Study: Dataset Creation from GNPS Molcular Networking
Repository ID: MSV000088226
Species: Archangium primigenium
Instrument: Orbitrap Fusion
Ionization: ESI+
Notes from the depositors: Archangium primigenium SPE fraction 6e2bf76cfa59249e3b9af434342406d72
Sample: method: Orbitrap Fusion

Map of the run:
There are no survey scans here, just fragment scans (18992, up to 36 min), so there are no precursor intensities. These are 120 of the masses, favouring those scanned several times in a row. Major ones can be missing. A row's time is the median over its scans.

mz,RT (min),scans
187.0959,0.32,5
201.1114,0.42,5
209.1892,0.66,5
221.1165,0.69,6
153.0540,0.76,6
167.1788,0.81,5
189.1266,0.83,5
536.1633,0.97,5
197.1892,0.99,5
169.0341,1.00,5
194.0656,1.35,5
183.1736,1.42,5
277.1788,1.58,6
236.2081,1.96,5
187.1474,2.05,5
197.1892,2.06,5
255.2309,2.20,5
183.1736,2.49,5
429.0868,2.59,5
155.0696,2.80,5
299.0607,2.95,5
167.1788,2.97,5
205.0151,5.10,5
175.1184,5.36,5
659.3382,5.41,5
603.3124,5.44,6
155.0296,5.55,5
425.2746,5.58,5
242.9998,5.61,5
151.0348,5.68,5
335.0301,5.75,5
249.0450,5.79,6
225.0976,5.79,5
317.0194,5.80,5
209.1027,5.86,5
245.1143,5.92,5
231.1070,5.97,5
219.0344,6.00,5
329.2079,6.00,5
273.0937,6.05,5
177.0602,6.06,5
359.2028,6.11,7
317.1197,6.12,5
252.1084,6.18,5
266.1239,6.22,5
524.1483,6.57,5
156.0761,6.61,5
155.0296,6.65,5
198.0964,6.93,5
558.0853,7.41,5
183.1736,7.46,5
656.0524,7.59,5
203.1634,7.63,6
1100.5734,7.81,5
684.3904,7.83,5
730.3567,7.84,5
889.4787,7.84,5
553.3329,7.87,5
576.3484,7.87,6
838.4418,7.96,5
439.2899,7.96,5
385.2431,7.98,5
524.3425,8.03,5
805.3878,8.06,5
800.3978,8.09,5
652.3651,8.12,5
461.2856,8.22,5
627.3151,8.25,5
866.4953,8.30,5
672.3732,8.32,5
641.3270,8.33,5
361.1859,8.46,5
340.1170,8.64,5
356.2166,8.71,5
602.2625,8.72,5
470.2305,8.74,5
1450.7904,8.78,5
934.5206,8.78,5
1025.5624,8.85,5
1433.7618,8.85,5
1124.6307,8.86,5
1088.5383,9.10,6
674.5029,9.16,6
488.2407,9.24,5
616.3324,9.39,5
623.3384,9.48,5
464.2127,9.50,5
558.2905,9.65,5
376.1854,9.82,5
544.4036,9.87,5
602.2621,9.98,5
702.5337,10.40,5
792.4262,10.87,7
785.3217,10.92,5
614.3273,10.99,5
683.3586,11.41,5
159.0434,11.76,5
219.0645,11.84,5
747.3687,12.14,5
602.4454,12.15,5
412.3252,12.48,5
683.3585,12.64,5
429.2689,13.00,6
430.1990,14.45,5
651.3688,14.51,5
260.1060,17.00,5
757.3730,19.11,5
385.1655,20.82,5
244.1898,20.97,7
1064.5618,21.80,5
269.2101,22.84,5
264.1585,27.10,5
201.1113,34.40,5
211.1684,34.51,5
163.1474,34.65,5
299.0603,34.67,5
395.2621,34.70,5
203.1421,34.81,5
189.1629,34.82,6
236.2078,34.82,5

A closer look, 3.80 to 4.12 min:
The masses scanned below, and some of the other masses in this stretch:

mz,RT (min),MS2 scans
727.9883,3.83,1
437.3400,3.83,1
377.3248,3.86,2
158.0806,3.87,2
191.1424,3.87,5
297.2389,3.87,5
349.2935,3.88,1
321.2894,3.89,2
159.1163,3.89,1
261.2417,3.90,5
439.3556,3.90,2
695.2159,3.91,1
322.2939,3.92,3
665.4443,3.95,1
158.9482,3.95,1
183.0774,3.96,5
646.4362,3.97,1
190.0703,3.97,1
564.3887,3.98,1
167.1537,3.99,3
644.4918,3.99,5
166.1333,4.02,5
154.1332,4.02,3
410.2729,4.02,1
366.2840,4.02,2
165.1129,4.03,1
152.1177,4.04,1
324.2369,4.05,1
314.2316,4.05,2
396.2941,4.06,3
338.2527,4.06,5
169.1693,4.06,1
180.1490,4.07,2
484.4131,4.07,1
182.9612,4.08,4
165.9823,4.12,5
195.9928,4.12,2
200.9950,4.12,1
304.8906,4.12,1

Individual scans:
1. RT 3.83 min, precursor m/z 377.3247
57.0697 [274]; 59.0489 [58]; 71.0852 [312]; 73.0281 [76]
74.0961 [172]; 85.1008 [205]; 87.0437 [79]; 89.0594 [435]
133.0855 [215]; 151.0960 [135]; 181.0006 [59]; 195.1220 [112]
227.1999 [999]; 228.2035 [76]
The ion is C21H45O5+. Class: Organooxygen compounds.
Annotated peaks: 57.0697: C4H9+; 59.0489: C3H7O+; 71.0852: C5H11+; 73.0281: C3H5O2+; 85.1008: C6H13+; 87.0437: C4H7O2+; 151.0960: C6H15O4+; 195.1220: C8H19O5+

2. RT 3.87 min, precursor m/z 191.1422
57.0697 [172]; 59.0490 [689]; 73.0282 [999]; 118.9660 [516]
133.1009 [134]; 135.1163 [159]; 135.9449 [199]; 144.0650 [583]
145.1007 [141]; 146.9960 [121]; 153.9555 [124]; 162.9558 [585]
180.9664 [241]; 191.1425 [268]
Ion formula probably C13H19O+. Some main peaks are unassigned, so the spectrum may be mixed.

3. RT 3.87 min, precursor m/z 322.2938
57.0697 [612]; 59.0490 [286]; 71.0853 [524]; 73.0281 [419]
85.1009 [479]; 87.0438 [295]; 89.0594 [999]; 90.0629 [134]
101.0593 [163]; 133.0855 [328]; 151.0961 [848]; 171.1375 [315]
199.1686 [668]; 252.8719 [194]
Tentatively 2-[2-(2-undecoxyethoxy)ethoxy]ethanol, CCCCCCCCCCCOCCOCCOCCO or a related isomer (C17H36O4, [M+NH4]+). Class: Organooxygen compounds.
Annotated peaks: 57.0697: C4H9+; 59.0490: C3H7O+; 71.0853: C5H11+; 73.0281: C3H5O2+; 85.1009: C6H13+; 87.0438: C4H7O2+; 101.0593: C5H9O2+; 151.0961: C6H15O4+; 171.1375: C10H19O2+

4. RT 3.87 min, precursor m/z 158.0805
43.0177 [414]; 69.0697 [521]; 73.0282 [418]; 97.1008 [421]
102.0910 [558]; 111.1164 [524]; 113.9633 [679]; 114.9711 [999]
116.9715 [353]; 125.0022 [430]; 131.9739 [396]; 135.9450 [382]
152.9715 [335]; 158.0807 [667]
Ion formula probably C7H12NO3+. This spectrum alone may not be enough to confirm it.

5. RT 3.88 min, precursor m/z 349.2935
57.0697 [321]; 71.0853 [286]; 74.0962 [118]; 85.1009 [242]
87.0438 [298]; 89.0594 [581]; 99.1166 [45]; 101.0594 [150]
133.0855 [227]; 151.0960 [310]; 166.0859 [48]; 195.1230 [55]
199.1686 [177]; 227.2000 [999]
Ion formula probably C19H41O5+. Class: Organooxygen compounds.
Annotated peaks: 57.0697: C4H9+; 71.0853: C5H11+; 85.1009: C6H13+; 87.0438: C4H7O2+; 99.1166: C7H15+; 101.0594: C5H9O2+; 151.0960: C6H15O4+; 195.1230: C8H19O5+

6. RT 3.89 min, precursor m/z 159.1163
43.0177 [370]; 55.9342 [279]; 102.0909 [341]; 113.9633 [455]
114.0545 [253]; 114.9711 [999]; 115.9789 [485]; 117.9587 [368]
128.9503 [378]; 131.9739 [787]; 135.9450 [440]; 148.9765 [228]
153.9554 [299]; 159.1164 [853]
Ion formula probably C12H15+. This ion alone may not settle the call. Some main peaks are unassigned, so the spectrum may be mixed.

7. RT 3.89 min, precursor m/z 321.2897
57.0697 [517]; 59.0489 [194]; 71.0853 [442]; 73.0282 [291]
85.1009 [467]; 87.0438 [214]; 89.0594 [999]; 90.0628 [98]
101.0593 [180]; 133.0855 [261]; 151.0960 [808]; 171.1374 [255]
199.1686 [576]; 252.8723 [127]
Fragments with one fitting formula: 101.0593 C5H9O2+, 89.0594 C4H9O2+, 87.0438 C4H7O2+, 85.1009 C6H13+, 73.0282 C3H5O2+, 71.0853 C5H11+, 59.0489 C3H7O+, 57.0697 C4H9+. Commonly read as 89.0594 (polyethylene glycol unit), though other structures fit.

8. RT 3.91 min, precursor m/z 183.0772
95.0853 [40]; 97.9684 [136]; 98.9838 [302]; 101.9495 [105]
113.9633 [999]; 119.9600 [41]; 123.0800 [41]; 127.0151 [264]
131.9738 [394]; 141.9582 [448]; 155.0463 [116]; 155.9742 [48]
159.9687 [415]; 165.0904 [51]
Ion formula probably C6H16O4P+. Some main peaks are unassigned, so the spectrum may be mixed.

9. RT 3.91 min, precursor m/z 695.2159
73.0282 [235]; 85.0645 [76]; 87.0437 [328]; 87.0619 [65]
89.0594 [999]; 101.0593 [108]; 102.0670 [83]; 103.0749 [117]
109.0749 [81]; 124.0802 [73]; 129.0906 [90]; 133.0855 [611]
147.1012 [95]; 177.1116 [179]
Level 4: C32H38O17 | [M+H]+.
Annotated peaks: 73.0282: C3H5O2+; 85.0645: C5H9O+; 87.0437: C4H7O2+; 89.0594: C4H9O2+; 101.0593: C5H9O2+; 103.0749: C5H11O2+; 129.0906: C7H13O2+; 133.0855: C6H13O3+; 147.1012: C7H15O3+; 177.1116: C8H17O4+

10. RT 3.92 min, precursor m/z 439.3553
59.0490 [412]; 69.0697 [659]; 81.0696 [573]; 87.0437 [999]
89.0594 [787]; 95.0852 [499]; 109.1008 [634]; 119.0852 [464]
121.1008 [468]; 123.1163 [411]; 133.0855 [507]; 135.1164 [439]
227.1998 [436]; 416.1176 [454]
The ion is C30H47O2+.
Annotated peaks: 59.0490: C3H7O+; 69.0697: C5H9+; 81.0696: C6H9+; 87.0437: C4H7O2+; 95.0852: C7H11+; 109.1008: C8H13+; 119.0852: C9H11+; 121.1008: C9H13+; 123.1163: C9H15+; 135.1164: C10H15+; 227.1998: C14H27O2+

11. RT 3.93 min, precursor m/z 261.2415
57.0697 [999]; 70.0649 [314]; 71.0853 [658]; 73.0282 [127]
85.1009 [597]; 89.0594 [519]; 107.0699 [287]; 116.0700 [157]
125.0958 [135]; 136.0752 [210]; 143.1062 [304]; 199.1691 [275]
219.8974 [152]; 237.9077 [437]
Fragments with one fitting formula: 107.0699 C4H11O3+, 89.0594 C4H9O2+, 85.1009 C6H13+, 71.0853 C5H11+, 57.0697 C4H9+. Commonly read as 89.0594 (polyethylene glycol unit), though other structures fit.

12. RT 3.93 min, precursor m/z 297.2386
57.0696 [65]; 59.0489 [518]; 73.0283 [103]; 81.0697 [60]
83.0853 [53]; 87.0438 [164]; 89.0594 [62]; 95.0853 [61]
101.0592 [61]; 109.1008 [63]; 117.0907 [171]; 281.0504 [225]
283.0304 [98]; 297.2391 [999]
Fragments with one fitting formula: 117.0907 C6H13O2+, 95.0853 C7H11+, 89.0594 C4H9O2+, 87.0438 C4H7O2+, 83.0853 C6H11+, 81.0697 C6H9+, 73.0283 C3H5O2+, 59.0489 C3H7O+, 57.0696 C4H9+.

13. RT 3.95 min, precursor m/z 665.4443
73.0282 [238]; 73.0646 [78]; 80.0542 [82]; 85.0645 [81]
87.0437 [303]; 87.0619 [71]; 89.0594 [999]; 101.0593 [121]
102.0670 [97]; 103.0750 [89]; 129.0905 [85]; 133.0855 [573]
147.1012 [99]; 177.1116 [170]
Fragments with one fitting formula: 147.1012 C7H15O3+, 133.0855 C6H13O3+, 129.0905 C7H13O2+, 103.0750 C5H11O2+, 101.0593 C5H9O2+, 89.0594 C4H9O2+, 87.0437 C4H7O2+, 85.0645 C5H9O+, 73.0646 C4H9O+, 73.0282 C3H5O2+. Commonly read as 133.0855 (polyethylene glycol unit), 89.0594 (polyethylene glycol unit), though other structures fit. Tentative formulas, best first: C34H65O12+, score 0.49.

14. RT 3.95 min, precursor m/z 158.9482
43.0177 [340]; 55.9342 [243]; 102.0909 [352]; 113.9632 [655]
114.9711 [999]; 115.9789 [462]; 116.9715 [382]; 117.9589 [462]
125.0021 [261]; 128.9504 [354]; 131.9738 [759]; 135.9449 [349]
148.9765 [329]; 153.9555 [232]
Probably not a sample metabolite as such: iron adduct ion, FeC2H3N2O3+.

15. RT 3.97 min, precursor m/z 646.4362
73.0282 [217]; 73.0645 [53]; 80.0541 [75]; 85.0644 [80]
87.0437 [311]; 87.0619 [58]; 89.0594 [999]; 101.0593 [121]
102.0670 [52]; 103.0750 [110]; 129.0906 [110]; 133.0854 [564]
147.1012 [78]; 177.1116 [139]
Fragments with one fitting formula: 147.1012 C7H15O3+, 133.0854 C6H13O3+, 129.0906 C7H13O2+, 103.0750 C5H11O2+, 101.0593 C5H9O2+, 89.0594 C4H9O2+, 87.0437 C4H7O2+, 85.0644 C5H9O+, 73.0645 C4H9O+, 73.0282 C3H5O2+. Commonly read as 133.0854 (polyethylene glycol unit), 89.0594 (polyethylene glycol unit), though other structures fit.

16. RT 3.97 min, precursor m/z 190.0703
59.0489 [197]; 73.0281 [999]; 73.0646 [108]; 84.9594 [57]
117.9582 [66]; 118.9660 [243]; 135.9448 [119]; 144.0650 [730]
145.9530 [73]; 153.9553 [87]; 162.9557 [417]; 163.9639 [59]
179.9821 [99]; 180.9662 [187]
C7H12NO5+; most likely C7H11NO5 as [M+H]+. No structure assigned.
Annotated peaks: 59.0489: C3H7O+; 73.0281: C3H5O2+; 73.0646: C4H9O+; 144.0650: C6H10NO3+ loss of CH2O2

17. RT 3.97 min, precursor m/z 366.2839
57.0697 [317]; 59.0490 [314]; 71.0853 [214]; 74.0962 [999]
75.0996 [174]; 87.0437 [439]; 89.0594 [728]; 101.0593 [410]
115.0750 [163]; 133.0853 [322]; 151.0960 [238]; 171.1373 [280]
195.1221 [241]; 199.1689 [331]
The ion is C18H40NO6+.
Annotated peaks: 57.0697: C4H9+; 59.0490: C3H7O+; 71.0853: C5H11+; 87.0437: C4H7O2+; 89.0594: C4H9O2+; 101.0593: C5H9O2+; 115.0750: C6H11O2+; 133.0853: C6H13O3+; 151.0960: C6H15O4+; 171.1373: C10H19O2+; 195.1221: C8H19O5+; 199.1689: C12H23O2+

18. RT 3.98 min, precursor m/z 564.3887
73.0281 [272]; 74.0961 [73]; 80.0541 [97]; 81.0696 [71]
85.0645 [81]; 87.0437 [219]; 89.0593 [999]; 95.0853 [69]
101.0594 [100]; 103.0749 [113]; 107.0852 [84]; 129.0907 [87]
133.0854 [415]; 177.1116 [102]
Fragments with one fitting formula: 133.0854 C6H13O3+, 129.0907 C7H13O2+, 107.0852 C8H11+, 103.0749 C5H11O2+, 101.0594 C5H9O2+, 95.0853 C7H11+, 89.0593 C4H9O2+, 87.0437 C4H7O2+, 85.0645 C5H9O+, 81.0696 C6H9+, 74.0961 C4H12N+, 73.0281 C3H5O2+. Commonly read as 133.0854 (polyethylene glycol unit), 89.0593 (polyethylene glycol unit), though other structures fit. Tentative formulas, best first: C32H54NO7+, score 0.22.

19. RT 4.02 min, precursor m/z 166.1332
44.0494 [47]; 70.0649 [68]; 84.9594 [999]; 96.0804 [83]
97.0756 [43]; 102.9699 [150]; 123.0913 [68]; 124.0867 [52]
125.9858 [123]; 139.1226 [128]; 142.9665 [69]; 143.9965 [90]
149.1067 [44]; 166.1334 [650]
C9H16N3+; most likely C9H15N3 as [M+H]+. No structure assigned. Some main peaks are unassigned, so the spectrum may be mixed.

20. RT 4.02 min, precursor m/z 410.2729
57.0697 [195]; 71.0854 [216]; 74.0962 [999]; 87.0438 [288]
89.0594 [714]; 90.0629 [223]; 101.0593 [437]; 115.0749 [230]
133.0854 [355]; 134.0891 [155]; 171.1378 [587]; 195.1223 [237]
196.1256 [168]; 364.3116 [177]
Ion formula probably C19H40NO8+. This spectrum alone may not be enough to confirm it.
Annotated peaks: 57.0697: C4H9+; 71.0854: C5H11+; 87.0438: C4H7O2+; 89.0594: C4H9O2+; 101.0593: C5H9O2+; 115.0749: C6H11O2+; 133.0854: C6H13O3+; 171.1378: C10H19O2+; 195.1223: C8H19O5+

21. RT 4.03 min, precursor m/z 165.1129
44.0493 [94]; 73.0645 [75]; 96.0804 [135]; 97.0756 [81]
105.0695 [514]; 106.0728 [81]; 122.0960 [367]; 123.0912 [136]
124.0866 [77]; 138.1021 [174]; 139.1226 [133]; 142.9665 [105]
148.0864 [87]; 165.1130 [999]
C8H13N4+; most likely C8H12N4 as [M+H]+. No structure assigned.

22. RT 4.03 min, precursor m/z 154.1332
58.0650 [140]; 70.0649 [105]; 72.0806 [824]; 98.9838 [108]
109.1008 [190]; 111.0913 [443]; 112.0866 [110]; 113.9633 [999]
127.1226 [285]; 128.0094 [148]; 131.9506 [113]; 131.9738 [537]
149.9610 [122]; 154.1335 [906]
C8H16N3+; most likely C8H15N3 as [M+H]+. No structure assigned.

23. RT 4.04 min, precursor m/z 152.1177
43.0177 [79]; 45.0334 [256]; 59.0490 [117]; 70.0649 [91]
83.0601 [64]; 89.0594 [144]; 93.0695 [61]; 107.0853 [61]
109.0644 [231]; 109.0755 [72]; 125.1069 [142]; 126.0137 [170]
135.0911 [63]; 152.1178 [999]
Ion formula probably C8H14N3+.

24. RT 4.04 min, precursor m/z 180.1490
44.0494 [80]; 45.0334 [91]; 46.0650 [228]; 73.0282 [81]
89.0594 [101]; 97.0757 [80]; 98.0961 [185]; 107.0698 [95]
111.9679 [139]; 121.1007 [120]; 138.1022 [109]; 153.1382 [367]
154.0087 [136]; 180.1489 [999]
Ion formula probably C10H18N3+.
Annotated peaks: 44.0494: C2H6N+; 46.0650: C2H8N+; 97.0757: C5H9N2+ loss of C5H9N; 98.0961: C6H12N+ loss of C4H6N2; 121.1007: C9H13+ loss of CH5N3; 138.1022: C7H12N3+ loss of C3H6; 153.1382: C9H17N2+ loss of HCN; 180.1489: C10H18N3+ precursor

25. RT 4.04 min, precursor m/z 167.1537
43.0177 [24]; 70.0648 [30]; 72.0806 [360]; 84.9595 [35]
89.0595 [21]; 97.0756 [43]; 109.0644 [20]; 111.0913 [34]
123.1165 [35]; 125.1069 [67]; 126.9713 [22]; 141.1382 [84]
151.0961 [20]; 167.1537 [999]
The ion is C10H19N2+.
Annotated peaks: 70.0648: C4H8N+ loss of C6H11N; 72.0806: C4H10N+ loss of C6H9N; 97.0756: C5H9N2+ loss of C5H10; 111.0913: C6H11N2+ loss of C4H8; 123.1165: C9H15+ loss of CH4N2; 125.1069: C7H13N2+ loss of C3H6; 141.1382: C8H17N2+ loss of C2H2; 167.1537: C10H19N2+ precursor

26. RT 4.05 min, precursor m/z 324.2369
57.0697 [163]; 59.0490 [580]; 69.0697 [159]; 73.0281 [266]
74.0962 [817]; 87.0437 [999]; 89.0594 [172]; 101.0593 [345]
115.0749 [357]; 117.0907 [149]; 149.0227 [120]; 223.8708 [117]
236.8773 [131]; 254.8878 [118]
The ion is C15H34NO6+.
Annotated peaks: 57.0697: C4H9+; 59.0490: C3H7O+; 69.0697: C5H9+; 73.0281: C3H5O2+; 87.0437: C4H7O2+; 89.0594: C4H9O2+; 101.0593: C5H9O2+; 115.0749: C6H11O2+; 117.0907: C6H13O2+

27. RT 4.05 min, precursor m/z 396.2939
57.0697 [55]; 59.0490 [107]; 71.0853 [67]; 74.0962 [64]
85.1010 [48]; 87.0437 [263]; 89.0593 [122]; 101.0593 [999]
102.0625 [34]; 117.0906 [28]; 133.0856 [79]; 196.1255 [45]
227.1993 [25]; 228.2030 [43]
C19H42NO7+; most likely C19H38O7 as [M+NH4]+. No structure assigned.
Annotated peaks: 57.0697: C4H9+; 59.0490: C3H7O+; 71.0853: C5H11+; 85.1010: C6H13+; 87.0437: C4H7O2+; 89.0593: C4H9O2+; 101.0593: C5H9O2+; 133.0856: C6H13O3+

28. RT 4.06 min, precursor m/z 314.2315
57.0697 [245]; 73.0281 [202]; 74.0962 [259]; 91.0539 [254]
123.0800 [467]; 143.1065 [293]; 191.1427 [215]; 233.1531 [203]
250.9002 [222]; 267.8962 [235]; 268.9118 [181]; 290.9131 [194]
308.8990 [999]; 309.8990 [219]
The ion is C17H32NO4+.
Annotated peaks: 57.0697: C4H9+; 73.0281: C3H5O2+; 91.0539: C7H7+; 123.0800: C8H11O+; 143.1065: C8H15O2+; 233.1531: C15H21O2+

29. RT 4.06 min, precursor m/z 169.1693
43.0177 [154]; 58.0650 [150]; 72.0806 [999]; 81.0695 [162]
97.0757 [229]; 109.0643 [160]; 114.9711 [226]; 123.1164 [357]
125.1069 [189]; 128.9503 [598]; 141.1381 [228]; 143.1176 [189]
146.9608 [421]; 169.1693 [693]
C10H21N2+; most likely C10H20N2 as [M+H]+. No structure assigned.
Annotated peaks: 58.0650: C3H8N+; 72.0806: C4H10N+ loss of C6H11N; 81.0695: C6H9+ loss of C4H12N2; 97.0757: C5H9N2+ loss of C5H12; 123.1164: C9H15+ loss of CH6N2; 125.1069: C7H13N2+ loss of C3H8; 141.1381: C8H17N2+ loss of C2H4; 169.1693: C10H21N2+ precursor

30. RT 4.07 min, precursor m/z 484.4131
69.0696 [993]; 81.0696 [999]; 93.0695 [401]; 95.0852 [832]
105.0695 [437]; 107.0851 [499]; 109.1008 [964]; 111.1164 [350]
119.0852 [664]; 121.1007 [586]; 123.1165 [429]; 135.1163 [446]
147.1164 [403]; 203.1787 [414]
The ion is C32H54NO2+.
Annotated peaks: 69.0696: C5H9+; 81.0696: C6H9+; 93.0695: C7H9+; 95.0852: C7H11+; 105.0695: C8H9+; 107.0851: C8H11+; 109.1008: C8H13+; 111.1164: C8H15+; 119.0852: C9H11+; 121.1007: C9H13+; 123.1165: C9H15+; 135.1163: C10H15+; 147.1164: C11H15+; 203.1787: C15H23+

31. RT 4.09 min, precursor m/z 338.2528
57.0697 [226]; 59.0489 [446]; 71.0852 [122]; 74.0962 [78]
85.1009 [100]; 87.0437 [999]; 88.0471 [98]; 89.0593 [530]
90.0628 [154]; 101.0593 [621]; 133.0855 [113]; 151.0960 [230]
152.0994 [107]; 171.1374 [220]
C16H36NO6+; most likely C16H32O6 as [M+NH4]+. No structure assigned.
Annotated peaks: 57.0697: C4H9+; 59.0489: C3H7O+; 71.0852: C5H11+; 85.1009: C6H13+; 87.0437: C4H7O2+; 89.0593: C4H9O2+; 101.0593: C5H9O2+; 133.0855: C6H13O3+; 151.0960: C6H15O4+; 171.1374: C10H19O2+

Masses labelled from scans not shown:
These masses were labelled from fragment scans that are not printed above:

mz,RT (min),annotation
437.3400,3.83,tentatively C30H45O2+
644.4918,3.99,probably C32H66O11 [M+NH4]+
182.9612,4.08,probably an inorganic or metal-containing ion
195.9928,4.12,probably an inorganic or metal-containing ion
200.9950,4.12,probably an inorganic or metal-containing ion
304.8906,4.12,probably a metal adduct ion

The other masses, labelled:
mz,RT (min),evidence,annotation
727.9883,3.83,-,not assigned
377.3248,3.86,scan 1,C21H45O5+
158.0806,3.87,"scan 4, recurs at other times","tentatively C7H12NO3+ (perhaps background, or a peak's tail)"
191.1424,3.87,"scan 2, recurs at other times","tentatively C13H19O+ (the spectrum may be mixed) (perhaps background, or a peak's tail)"
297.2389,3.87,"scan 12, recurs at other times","not assigned (perhaps background, or a peak's tail)"
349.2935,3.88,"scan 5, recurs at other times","tentatively C19H41O5+ (perhaps background, or a peak's tail)"
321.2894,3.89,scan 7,not assigned
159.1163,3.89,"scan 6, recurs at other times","tentatively C12H15+ (the spectrum may be mixed) (perhaps background, or a peak's tail)"
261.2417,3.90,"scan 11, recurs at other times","not assigned (perhaps background, or a peak's tail)"
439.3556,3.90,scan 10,C30H47O2+
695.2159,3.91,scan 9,probably C32H38O17 [M+H]+
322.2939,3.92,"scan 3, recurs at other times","tentatively 2-[2-(2-undecoxyethoxy)ethoxy]ethanol or an isomer, C17H36O4 [M+NH4]+, usually a lab contaminant (perhaps background, or a peak's tail)"
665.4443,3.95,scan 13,not assigned
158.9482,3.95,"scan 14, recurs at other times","probably an iron adduct ion (perhaps background, or a peak's tail)"
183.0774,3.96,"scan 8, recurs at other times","tentatively C6H16O4P+ (the spectrum may be mixed) (perhaps background, or a peak's tail)"
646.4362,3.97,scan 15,not assigned
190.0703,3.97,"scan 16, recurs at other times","probably C7H11NO5 [M+H]+ (perhaps background, or a peak's tail)"
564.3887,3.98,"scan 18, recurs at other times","not assigned (perhaps background, or a peak's tail)"
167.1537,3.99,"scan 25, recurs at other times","C10H19N2+ (perhaps background, or a peak's tail)"
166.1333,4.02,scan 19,probably C9H15N3 [M+H]+ (the spectrum may be mixed)
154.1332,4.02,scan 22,probably C8H15N3 [M+H]+
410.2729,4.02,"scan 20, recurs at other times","tentatively C19H40NO8+ (perhaps background, or a peak's tail)"
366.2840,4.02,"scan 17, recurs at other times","C18H40NO6+ (perhaps background, or a peak's tail)"
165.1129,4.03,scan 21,probably C8H12N4 [M+H]+
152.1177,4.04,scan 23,tentatively C8H14N3+
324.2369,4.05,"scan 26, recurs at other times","C15H34NO6+ (perhaps background, or a peak's tail)"
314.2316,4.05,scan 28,C17H32NO4+
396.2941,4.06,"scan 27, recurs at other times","probably C19H38O7 [M+NH4]+ (perhaps background, or a peak's tail)"
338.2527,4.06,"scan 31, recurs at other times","probably C16H32O6 [M+NH4]+ (perhaps background, or a peak's tail)"
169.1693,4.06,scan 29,probably C10H20N2 [M+H]+
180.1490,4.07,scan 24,tentatively C10H18N3+
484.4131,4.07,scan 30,C32H54NO2+
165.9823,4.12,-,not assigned